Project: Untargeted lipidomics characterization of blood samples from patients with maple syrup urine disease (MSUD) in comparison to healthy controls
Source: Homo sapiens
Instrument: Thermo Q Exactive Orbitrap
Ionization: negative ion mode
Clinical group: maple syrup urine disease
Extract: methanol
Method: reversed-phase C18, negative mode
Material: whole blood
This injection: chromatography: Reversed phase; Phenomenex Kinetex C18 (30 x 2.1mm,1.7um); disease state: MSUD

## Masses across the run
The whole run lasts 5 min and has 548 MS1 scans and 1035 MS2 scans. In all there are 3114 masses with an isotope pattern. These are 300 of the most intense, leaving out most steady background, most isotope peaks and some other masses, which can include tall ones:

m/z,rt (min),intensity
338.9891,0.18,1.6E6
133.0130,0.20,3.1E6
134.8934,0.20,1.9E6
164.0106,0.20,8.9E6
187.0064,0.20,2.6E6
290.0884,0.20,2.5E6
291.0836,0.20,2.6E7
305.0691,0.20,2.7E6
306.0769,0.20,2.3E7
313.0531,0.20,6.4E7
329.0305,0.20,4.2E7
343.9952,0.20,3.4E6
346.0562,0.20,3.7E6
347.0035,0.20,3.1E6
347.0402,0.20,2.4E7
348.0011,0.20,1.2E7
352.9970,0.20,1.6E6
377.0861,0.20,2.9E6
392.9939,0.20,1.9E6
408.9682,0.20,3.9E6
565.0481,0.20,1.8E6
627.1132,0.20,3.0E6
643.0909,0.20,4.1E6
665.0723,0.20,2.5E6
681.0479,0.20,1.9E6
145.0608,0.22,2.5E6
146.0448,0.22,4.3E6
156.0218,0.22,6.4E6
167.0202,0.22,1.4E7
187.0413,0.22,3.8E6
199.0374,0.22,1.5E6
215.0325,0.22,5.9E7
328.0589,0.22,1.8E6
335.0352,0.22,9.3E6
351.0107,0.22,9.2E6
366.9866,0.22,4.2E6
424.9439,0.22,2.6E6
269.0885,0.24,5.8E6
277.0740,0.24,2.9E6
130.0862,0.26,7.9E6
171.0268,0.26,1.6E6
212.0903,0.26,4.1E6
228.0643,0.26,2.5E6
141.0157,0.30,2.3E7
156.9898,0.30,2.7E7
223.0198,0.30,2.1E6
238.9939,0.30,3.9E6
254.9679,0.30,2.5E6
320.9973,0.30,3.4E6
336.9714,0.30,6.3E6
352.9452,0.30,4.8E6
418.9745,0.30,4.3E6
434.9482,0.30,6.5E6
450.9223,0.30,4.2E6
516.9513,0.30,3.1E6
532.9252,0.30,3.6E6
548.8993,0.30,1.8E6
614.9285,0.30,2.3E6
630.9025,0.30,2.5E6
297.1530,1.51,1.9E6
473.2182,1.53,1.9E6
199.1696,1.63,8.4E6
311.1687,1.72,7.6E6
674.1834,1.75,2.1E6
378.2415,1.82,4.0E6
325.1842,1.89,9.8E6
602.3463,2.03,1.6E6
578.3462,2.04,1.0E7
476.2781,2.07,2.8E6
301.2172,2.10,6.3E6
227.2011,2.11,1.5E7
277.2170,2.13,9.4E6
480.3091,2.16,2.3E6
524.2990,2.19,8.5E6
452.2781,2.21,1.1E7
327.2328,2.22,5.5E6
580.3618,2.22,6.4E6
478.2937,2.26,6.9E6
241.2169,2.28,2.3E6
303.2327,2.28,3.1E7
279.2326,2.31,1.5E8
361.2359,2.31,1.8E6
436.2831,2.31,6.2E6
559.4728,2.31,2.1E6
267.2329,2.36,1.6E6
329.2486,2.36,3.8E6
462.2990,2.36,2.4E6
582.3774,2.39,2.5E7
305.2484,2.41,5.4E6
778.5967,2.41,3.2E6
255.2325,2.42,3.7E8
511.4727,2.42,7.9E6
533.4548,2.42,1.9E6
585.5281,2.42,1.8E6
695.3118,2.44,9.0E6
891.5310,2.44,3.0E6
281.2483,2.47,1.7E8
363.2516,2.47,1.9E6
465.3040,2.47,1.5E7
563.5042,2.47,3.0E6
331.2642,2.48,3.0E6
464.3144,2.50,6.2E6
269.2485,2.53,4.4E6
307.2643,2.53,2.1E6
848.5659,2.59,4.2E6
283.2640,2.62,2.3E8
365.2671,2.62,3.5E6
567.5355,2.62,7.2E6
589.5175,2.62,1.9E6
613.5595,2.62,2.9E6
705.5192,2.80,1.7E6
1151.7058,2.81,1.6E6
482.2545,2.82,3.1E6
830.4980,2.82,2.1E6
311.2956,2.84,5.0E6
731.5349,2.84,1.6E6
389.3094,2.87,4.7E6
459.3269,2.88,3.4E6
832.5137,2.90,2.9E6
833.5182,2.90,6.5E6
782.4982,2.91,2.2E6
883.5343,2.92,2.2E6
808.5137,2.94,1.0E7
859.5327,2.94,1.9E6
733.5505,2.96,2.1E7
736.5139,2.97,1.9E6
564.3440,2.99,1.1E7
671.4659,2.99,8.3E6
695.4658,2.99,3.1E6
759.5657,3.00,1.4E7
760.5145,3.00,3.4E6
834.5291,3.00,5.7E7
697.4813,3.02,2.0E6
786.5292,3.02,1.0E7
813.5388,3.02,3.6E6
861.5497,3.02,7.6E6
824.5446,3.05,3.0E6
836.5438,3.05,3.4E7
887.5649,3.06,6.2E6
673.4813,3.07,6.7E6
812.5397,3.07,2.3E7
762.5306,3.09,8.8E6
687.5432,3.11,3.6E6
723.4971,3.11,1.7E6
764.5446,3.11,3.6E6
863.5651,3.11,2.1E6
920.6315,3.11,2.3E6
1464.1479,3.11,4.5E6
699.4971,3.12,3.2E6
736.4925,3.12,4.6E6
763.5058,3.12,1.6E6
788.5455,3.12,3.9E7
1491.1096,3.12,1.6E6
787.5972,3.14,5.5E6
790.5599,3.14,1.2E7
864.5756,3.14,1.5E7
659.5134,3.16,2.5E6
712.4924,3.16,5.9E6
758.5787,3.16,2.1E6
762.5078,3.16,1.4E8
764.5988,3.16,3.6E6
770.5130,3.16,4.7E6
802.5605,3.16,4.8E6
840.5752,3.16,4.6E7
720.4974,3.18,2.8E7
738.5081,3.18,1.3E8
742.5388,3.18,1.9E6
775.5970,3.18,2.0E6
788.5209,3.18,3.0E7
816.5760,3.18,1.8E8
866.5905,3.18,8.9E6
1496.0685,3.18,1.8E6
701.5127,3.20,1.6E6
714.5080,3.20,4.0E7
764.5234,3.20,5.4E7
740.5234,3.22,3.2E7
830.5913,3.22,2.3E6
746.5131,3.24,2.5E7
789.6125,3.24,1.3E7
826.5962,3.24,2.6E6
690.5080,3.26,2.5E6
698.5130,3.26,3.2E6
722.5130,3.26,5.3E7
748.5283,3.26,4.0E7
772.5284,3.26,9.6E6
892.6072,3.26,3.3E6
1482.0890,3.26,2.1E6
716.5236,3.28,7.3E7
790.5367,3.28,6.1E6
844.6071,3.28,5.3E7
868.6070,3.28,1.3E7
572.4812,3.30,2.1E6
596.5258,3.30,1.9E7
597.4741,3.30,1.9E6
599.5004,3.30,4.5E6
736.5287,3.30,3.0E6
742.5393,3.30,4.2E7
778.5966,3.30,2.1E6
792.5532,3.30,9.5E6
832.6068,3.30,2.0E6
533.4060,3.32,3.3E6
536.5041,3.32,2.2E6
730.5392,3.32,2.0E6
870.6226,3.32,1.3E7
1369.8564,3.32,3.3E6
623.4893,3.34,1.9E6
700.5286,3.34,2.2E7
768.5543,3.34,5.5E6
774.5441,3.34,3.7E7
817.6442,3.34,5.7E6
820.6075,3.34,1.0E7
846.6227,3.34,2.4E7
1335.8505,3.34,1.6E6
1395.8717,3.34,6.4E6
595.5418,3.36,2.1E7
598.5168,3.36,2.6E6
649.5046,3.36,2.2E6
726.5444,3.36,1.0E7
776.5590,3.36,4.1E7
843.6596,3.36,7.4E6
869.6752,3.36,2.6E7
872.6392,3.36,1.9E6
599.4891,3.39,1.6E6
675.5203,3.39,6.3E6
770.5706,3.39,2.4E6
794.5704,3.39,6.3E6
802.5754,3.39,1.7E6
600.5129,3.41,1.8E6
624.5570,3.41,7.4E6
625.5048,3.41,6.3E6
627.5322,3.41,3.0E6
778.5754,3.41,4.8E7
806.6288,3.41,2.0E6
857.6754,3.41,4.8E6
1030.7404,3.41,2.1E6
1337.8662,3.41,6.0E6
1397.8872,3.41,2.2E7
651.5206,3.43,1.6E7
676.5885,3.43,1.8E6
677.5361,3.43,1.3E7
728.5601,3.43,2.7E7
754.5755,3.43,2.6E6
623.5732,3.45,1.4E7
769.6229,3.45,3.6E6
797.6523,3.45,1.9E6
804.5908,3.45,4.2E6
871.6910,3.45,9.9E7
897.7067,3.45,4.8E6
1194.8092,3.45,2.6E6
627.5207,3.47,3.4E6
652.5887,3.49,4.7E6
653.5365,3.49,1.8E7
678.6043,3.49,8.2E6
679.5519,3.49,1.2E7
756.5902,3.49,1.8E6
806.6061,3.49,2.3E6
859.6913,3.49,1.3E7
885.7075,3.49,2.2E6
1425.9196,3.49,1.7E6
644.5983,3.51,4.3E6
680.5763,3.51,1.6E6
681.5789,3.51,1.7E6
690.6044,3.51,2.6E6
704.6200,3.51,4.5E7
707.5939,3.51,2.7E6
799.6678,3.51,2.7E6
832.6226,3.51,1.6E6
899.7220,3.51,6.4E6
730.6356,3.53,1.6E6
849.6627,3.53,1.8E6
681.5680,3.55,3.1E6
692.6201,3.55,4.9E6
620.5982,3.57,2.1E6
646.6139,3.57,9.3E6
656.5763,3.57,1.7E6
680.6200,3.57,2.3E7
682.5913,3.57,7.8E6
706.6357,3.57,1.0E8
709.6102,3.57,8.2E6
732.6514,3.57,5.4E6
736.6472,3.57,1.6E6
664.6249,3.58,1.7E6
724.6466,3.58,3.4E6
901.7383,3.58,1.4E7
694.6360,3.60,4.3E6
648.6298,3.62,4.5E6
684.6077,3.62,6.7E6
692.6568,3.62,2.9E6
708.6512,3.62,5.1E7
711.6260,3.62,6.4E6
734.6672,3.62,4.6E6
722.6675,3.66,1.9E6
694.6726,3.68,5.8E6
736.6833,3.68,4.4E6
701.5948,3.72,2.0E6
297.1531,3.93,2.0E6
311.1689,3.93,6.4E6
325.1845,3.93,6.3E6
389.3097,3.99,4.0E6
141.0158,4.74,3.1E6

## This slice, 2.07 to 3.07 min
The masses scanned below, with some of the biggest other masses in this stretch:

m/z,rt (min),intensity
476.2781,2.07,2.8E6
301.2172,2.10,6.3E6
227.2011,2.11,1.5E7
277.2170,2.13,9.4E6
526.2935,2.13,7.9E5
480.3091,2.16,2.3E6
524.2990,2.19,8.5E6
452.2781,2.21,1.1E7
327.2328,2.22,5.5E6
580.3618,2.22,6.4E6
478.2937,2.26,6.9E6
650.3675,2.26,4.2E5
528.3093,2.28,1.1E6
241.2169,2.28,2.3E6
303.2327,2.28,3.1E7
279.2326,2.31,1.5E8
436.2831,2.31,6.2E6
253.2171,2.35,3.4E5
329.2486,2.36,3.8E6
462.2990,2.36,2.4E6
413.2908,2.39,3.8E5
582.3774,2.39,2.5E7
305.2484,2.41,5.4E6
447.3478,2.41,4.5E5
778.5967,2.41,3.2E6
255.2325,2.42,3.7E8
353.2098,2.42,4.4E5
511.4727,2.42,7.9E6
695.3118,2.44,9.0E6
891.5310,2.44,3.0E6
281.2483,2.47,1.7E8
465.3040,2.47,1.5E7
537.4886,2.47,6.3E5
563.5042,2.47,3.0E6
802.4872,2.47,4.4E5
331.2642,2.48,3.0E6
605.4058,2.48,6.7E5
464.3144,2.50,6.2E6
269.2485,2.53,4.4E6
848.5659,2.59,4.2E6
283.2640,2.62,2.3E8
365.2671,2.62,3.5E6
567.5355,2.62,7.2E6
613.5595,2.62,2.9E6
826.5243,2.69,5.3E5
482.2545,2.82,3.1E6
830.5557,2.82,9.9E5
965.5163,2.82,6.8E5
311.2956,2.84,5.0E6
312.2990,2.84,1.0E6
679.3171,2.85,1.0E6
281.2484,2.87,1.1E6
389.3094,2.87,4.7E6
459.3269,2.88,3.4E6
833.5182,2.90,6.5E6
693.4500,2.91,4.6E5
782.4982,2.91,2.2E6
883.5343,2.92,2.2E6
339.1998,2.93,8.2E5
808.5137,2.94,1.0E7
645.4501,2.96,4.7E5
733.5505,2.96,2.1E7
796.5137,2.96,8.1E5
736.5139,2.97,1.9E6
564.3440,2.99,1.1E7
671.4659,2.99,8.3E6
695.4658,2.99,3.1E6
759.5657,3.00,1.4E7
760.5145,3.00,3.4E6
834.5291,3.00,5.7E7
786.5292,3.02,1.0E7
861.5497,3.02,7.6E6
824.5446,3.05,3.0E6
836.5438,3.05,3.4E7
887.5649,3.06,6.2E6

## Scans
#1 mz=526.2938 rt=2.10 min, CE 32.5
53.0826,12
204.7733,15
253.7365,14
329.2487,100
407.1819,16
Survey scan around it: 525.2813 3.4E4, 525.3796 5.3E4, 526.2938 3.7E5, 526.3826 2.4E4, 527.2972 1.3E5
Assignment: Probably LPE 22:5, C27H46NO7P, as [M-H]-.

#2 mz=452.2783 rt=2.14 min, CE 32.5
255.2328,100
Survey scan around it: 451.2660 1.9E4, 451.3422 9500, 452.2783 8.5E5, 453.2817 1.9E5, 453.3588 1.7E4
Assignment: Probably LPE 16:0, C21H44NO7P, as [M-H]-.
Assigned peaks: m/z 255.2328 C16H31O2-

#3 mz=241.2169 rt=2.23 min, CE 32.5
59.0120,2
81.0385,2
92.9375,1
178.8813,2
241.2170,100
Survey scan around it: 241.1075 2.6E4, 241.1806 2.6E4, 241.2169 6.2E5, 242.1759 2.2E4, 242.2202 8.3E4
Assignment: The ion is C15H29O2-. May be an in-source fragment.

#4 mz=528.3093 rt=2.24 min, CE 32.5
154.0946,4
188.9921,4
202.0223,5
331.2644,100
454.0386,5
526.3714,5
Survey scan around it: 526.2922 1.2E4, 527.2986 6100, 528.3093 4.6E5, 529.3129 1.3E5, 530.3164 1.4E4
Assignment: Probably LPE 22:4, C27H48NO7P, as [M-H]-.

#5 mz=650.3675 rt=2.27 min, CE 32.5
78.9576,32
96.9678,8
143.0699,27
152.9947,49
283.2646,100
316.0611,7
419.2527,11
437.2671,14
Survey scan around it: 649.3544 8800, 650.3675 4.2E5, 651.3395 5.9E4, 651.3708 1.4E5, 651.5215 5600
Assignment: The ion is C31H57NO11P-.

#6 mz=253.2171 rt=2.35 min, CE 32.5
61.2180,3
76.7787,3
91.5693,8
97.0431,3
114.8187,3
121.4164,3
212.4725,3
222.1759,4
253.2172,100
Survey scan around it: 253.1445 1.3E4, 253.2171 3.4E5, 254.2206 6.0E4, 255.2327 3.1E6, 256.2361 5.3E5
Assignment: The ion is C16H29O2-. May be an in-source fragment.

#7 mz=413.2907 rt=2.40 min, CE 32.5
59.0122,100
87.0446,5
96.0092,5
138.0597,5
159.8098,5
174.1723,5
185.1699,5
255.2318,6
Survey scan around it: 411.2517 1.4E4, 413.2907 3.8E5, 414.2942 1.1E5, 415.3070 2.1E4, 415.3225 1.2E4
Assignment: Best ion formula, uncertain: C23H41O6-. Some main peaks are unassigned, so the spectrum may be mixed.

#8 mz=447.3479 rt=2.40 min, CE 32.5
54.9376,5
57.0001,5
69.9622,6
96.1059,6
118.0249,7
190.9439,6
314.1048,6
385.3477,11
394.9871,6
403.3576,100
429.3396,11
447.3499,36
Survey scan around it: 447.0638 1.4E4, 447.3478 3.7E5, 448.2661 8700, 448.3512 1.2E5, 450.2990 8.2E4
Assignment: Precursor loses CO2 to 403.3576. Candidate ion formulas, none certain: C28H47O4-, score 0.95. Top candidate: [M-H]- of C28H48O4.

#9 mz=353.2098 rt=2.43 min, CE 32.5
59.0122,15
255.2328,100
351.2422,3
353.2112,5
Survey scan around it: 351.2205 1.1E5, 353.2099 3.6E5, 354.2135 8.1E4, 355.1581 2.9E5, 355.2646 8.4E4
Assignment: Precursor loses H3PO4 to 255.2328. Candidate ion formulas, none certain: C16H34O6P-, score 0.72. Top candidate: [M-H]- of C16H35O6P.

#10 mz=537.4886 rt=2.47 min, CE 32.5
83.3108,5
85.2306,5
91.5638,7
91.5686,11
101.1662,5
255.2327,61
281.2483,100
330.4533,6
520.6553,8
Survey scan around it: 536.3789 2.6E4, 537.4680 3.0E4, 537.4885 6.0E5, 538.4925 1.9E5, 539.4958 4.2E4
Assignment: The ion is C34H65O4-. Likely class: Fatty Acyls.
Assigned peaks: m/z 255.2327 C16H31O2-; m/z 281.2483 C18H33O2-

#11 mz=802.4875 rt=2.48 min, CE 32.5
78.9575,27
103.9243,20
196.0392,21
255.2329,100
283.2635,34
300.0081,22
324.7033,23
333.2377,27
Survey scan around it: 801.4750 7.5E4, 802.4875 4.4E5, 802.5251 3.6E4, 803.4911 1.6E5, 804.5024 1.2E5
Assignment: Likely formula C41H74NO12P ([M-H]-, ion C41H73NO12P-). A better scan would help confirm this.
Assigned peaks: m/z 255.2329 C16H31O2-; m/z 283.2635 C18H35O2-

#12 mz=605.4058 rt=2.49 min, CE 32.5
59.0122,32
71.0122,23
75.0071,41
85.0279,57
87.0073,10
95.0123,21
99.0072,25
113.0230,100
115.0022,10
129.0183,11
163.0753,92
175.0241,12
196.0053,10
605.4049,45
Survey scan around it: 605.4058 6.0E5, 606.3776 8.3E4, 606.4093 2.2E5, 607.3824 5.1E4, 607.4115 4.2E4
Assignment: The ion is C35H57O8-. A better scan would help confirm this.

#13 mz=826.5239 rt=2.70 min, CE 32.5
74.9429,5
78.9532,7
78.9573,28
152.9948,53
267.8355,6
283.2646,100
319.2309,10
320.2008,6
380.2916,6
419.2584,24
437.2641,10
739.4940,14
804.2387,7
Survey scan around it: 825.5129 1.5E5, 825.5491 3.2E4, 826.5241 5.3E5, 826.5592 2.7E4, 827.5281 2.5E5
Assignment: The ion is C44H77NO11P-.

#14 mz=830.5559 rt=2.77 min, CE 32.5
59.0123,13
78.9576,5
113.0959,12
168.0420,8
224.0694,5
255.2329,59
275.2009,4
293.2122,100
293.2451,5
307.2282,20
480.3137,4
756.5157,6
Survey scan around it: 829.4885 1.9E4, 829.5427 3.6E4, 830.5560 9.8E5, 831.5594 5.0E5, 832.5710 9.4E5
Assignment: Best ion formula, uncertain: C44H81NO11P-.
Assigned peaks: m/z 113.0959 C7H13O-; m/z 168.0420 C4H11NO4P-; m/z 224.0694 C7H15NO5P-; m/z 255.2329 C16H31O2-; m/z 293.2122 C18H29O3-; m/z 756.5157 C41H75NO9P- loss of C3H6O2

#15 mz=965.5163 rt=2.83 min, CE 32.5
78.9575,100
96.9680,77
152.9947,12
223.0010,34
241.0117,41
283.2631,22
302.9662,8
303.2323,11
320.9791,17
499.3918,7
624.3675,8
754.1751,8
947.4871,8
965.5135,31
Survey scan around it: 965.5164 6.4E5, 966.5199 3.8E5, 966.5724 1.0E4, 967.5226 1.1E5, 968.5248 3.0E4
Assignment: The ion is C47H83O16P2-. Some main peaks are unassigned, so the spectrum may be mixed.

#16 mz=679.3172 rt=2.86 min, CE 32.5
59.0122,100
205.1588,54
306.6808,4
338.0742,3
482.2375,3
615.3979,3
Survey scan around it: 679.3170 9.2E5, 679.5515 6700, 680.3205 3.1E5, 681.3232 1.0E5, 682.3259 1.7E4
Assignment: Candidate ion formulas, none certain: C36H47N4O7S-, score 0.14.

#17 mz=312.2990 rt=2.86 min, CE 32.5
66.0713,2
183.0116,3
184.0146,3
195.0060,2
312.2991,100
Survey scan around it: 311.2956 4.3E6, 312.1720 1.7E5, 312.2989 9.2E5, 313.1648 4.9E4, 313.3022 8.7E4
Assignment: Best ion formula, uncertain: C20H39O2-. What was isolated is the M+1 isotope of that ion.

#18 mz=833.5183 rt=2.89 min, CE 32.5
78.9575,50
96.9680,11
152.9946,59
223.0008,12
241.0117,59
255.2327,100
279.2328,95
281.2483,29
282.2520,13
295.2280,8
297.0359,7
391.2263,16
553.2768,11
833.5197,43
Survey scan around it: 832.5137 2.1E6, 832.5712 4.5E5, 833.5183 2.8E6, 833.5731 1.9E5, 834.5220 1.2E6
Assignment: Level 3: PI 16:0_18:2 | C43H79O13P | [M-H]-.
Assigned peaks: m/z 152.9946 C3H6O5P-; m/z 223.0008 C6H8O7P-; m/z 241.0117 C6H10O8P-; m/z 255.2327 C16H31O2-; m/z 279.2328 C18H31O2-; m/z 281.2483 C18H33O2-; m/z 295.2280 C18H31O3-; m/z 391.2263 C26H31O3-; m/z 553.2768 C25H46O11P-; m/z 833.5197 C43H78O13P- (precursor)

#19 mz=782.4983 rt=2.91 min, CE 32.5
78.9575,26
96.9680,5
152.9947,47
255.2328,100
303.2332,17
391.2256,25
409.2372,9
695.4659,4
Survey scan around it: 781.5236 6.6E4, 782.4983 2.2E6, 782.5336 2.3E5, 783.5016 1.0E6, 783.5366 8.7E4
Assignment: Likely formula C42H74NO10P ([M-H]-, ion C42H73NO10P-). Likely class: Glycerophospholipids.
Assigned peaks: m/z 152.9947 C3H6O5P-; m/z 255.2328 C16H31O2-; m/z 391.2256 C26H31O3-; m/z 409.2372 C26H33O4-

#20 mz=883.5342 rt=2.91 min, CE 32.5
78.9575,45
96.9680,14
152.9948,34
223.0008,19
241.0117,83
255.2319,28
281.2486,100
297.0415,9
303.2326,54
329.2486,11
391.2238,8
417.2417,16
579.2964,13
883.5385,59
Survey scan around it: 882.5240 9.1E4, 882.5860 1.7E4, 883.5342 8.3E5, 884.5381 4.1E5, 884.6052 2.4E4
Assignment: The fragments point to phosphatidylinositol: PI 18:1_20:4, C47H81O13P, [M-H]-.
Assigned peaks: m/z 152.9948 C3H6O5P-; m/z 223.0008 C6H8O7P-; m/z 241.0117 C6H10O8P-; m/z 255.2319 C16H31O2-; m/z 281.2486 C18H33O2-; m/z 303.2326 C20H31O2-; m/z 329.2486 C22H33O2-; m/z 391.2238 C19H36O6P-; m/z 417.2417 C28H33O3-; m/z 883.5385 C47H80O13P- (precursor)

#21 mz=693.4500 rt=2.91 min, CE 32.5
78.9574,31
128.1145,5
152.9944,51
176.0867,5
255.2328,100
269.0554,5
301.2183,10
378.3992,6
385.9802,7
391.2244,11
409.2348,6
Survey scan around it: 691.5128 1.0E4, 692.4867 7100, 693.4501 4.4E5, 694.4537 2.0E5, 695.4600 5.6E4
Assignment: Tentatively the lipid PA 36:5 (C39H67O8P, [M-H]-).
Assigned peaks: m/z 152.9944 C3H6O5P-; m/z 255.2328 C16H31O2-; m/z 391.2244 C19H36O6P-; m/z 409.2348 C19H38O7P-

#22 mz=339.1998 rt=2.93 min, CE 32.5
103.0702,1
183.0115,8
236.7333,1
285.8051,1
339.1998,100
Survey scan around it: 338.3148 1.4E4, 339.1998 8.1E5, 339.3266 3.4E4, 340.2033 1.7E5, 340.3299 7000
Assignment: Best ion formula, uncertain: C19H31O3S-.
Assigned peaks: m/z 183.0115 C8H7O3S-; m/z 339.1998 C19H31O3S- (precursor)

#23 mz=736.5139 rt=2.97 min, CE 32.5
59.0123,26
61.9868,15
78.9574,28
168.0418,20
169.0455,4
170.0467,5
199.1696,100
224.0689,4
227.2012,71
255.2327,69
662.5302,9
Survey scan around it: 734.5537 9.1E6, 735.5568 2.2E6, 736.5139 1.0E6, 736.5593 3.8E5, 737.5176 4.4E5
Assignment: Best ion formula, uncertain: C38H75NO10P-. Likely class: Glycerophospholipids.
Assigned peaks: m/z 168.0418 C4H11NO4P-; m/z 199.1696 C12H23O2-; m/z 224.0689 C7H15NO5P-; m/z 227.2012 C14H27O2-; m/z 255.2327 C16H31O2-

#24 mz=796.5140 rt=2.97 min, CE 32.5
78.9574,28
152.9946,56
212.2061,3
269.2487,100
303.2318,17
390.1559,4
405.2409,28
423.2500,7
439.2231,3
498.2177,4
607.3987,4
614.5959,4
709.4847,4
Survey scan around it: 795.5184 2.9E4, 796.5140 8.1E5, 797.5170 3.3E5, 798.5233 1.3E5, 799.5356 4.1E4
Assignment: Likely formula C43H76NO10P ([M-H]-, ion C43H75NO10P-). Likely class: Glycerophospholipids.
Assigned peaks: m/z 152.9946 C3H6O5P-; m/z 269.2487 C17H33O2-; m/z 303.2318 C20H31O2-; m/z 405.2409 C20H38O6P-; m/z 423.2500 C20H40O7P-

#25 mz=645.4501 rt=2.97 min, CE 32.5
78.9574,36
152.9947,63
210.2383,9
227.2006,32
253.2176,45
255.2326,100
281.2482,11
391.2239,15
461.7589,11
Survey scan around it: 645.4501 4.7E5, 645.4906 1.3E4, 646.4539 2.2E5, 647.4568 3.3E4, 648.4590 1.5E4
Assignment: Fragments are those of a phosphatidic acid. Mass fits PA 16:0_16:1, C35H67O8P, as [M-H]-.
Assigned peaks: m/z 152.9947 C3H6O5P-; m/z 227.2006 C14H27O2-; m/z 255.2326 C16H31O2-; m/z 281.2482 C18H33O2-; m/z 391.2239 C19H36O6P-

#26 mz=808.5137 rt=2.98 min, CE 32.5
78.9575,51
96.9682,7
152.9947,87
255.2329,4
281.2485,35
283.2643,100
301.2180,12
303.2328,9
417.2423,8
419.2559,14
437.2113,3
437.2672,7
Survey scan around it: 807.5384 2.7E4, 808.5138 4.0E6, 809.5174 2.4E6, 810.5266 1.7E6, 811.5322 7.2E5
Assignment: Lipid PS 38:5 (C44H76NO10P, [M-H]-); chains and positions are not fixed.
Assigned peaks: m/z 152.9947 C3H6O5P-; m/z 281.2485 C18H33O2-; m/z 283.2643 C18H35O2-; m/z 303.2328 C20H31O2-; m/z 417.2423 C28H33O3-; m/z 419.2559 C21H40O6P-

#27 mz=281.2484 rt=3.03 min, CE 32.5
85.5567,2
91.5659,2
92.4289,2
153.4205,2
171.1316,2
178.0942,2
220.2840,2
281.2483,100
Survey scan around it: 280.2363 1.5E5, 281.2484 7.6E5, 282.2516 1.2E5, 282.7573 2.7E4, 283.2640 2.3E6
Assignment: The ion is C18H33O2-. A better scan would help confirm this.

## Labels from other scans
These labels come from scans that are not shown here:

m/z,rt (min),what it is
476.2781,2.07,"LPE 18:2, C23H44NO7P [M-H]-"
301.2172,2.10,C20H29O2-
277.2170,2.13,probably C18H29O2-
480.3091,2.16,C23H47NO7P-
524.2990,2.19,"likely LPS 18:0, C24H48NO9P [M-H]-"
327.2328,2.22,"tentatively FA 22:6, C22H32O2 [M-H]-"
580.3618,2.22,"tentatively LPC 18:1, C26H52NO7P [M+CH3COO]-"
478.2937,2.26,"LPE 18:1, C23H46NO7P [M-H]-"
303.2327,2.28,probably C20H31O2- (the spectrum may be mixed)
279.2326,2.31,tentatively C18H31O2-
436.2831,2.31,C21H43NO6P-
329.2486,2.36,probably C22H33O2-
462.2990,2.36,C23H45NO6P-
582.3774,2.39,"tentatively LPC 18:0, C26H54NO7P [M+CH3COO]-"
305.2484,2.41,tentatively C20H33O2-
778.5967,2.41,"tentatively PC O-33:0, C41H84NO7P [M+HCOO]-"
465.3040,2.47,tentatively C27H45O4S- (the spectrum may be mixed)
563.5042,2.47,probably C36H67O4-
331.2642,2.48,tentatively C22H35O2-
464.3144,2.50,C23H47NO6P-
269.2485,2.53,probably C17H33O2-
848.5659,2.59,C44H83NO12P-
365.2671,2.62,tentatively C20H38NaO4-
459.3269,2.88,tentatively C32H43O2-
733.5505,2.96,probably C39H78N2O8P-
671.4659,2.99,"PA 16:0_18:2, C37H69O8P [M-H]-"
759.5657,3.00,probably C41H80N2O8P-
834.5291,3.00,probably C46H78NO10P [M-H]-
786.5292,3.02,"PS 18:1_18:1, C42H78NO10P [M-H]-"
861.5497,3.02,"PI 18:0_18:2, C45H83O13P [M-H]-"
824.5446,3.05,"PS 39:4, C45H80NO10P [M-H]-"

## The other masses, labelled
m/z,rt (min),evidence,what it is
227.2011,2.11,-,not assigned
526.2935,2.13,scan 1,"likely LPE 22:5, C27H46NO7P [M-H]-"
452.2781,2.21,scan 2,"likely LPE 16:0, C21H44NO7P [M-H]-"
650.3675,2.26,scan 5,probably C31H57NO11P-
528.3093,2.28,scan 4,"likely LPE 22:4, C27H48NO7P [M-H]-"
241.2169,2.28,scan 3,probably C15H29O2-
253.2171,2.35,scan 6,probably C16H29O2-
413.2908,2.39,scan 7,tentatively C23H41O6- (the spectrum may be mixed)
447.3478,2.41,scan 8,not assigned
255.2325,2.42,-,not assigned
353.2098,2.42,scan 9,not assigned
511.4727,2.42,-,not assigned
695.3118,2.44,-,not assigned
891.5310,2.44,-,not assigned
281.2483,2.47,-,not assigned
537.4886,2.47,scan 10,C34H65O4-
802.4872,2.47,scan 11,probably C41H74NO12P [M-H]-
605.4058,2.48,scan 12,probably C35H57O8-
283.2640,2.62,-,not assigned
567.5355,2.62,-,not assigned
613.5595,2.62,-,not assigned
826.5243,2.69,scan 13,probably C44H77NO11P-
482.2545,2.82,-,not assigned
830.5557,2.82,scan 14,tentatively C44H81NO11P-
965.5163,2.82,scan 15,probably C47H83O16P2- (the spectrum may be mixed)
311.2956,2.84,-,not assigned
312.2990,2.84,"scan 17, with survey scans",probably an isotope peak of 311.2956
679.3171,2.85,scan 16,not assigned
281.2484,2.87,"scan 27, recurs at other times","probably C18H33O2- (perhaps background, or a peak's tail)"
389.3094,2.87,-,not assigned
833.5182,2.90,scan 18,"PI 16:0_18:2, C43H79O13P [M-H]-"
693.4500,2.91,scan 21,"tentatively PA 36:5, C39H67O8P [M-H]-"
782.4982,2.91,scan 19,probably C42H74NO10P [M-H]-
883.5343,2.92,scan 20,"PI 18:1_20:4, C47H81O13P [M-H]-"
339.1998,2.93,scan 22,tentatively C19H31O3S-
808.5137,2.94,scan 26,"PS 38:5, C44H76NO10P [M-H]-"
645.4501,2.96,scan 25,"PA 16:0_16:1, C35H67O8P [M-H]-"
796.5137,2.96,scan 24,probably C43H76NO10P [M-H]-
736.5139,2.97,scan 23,tentatively C38H75NO10P-
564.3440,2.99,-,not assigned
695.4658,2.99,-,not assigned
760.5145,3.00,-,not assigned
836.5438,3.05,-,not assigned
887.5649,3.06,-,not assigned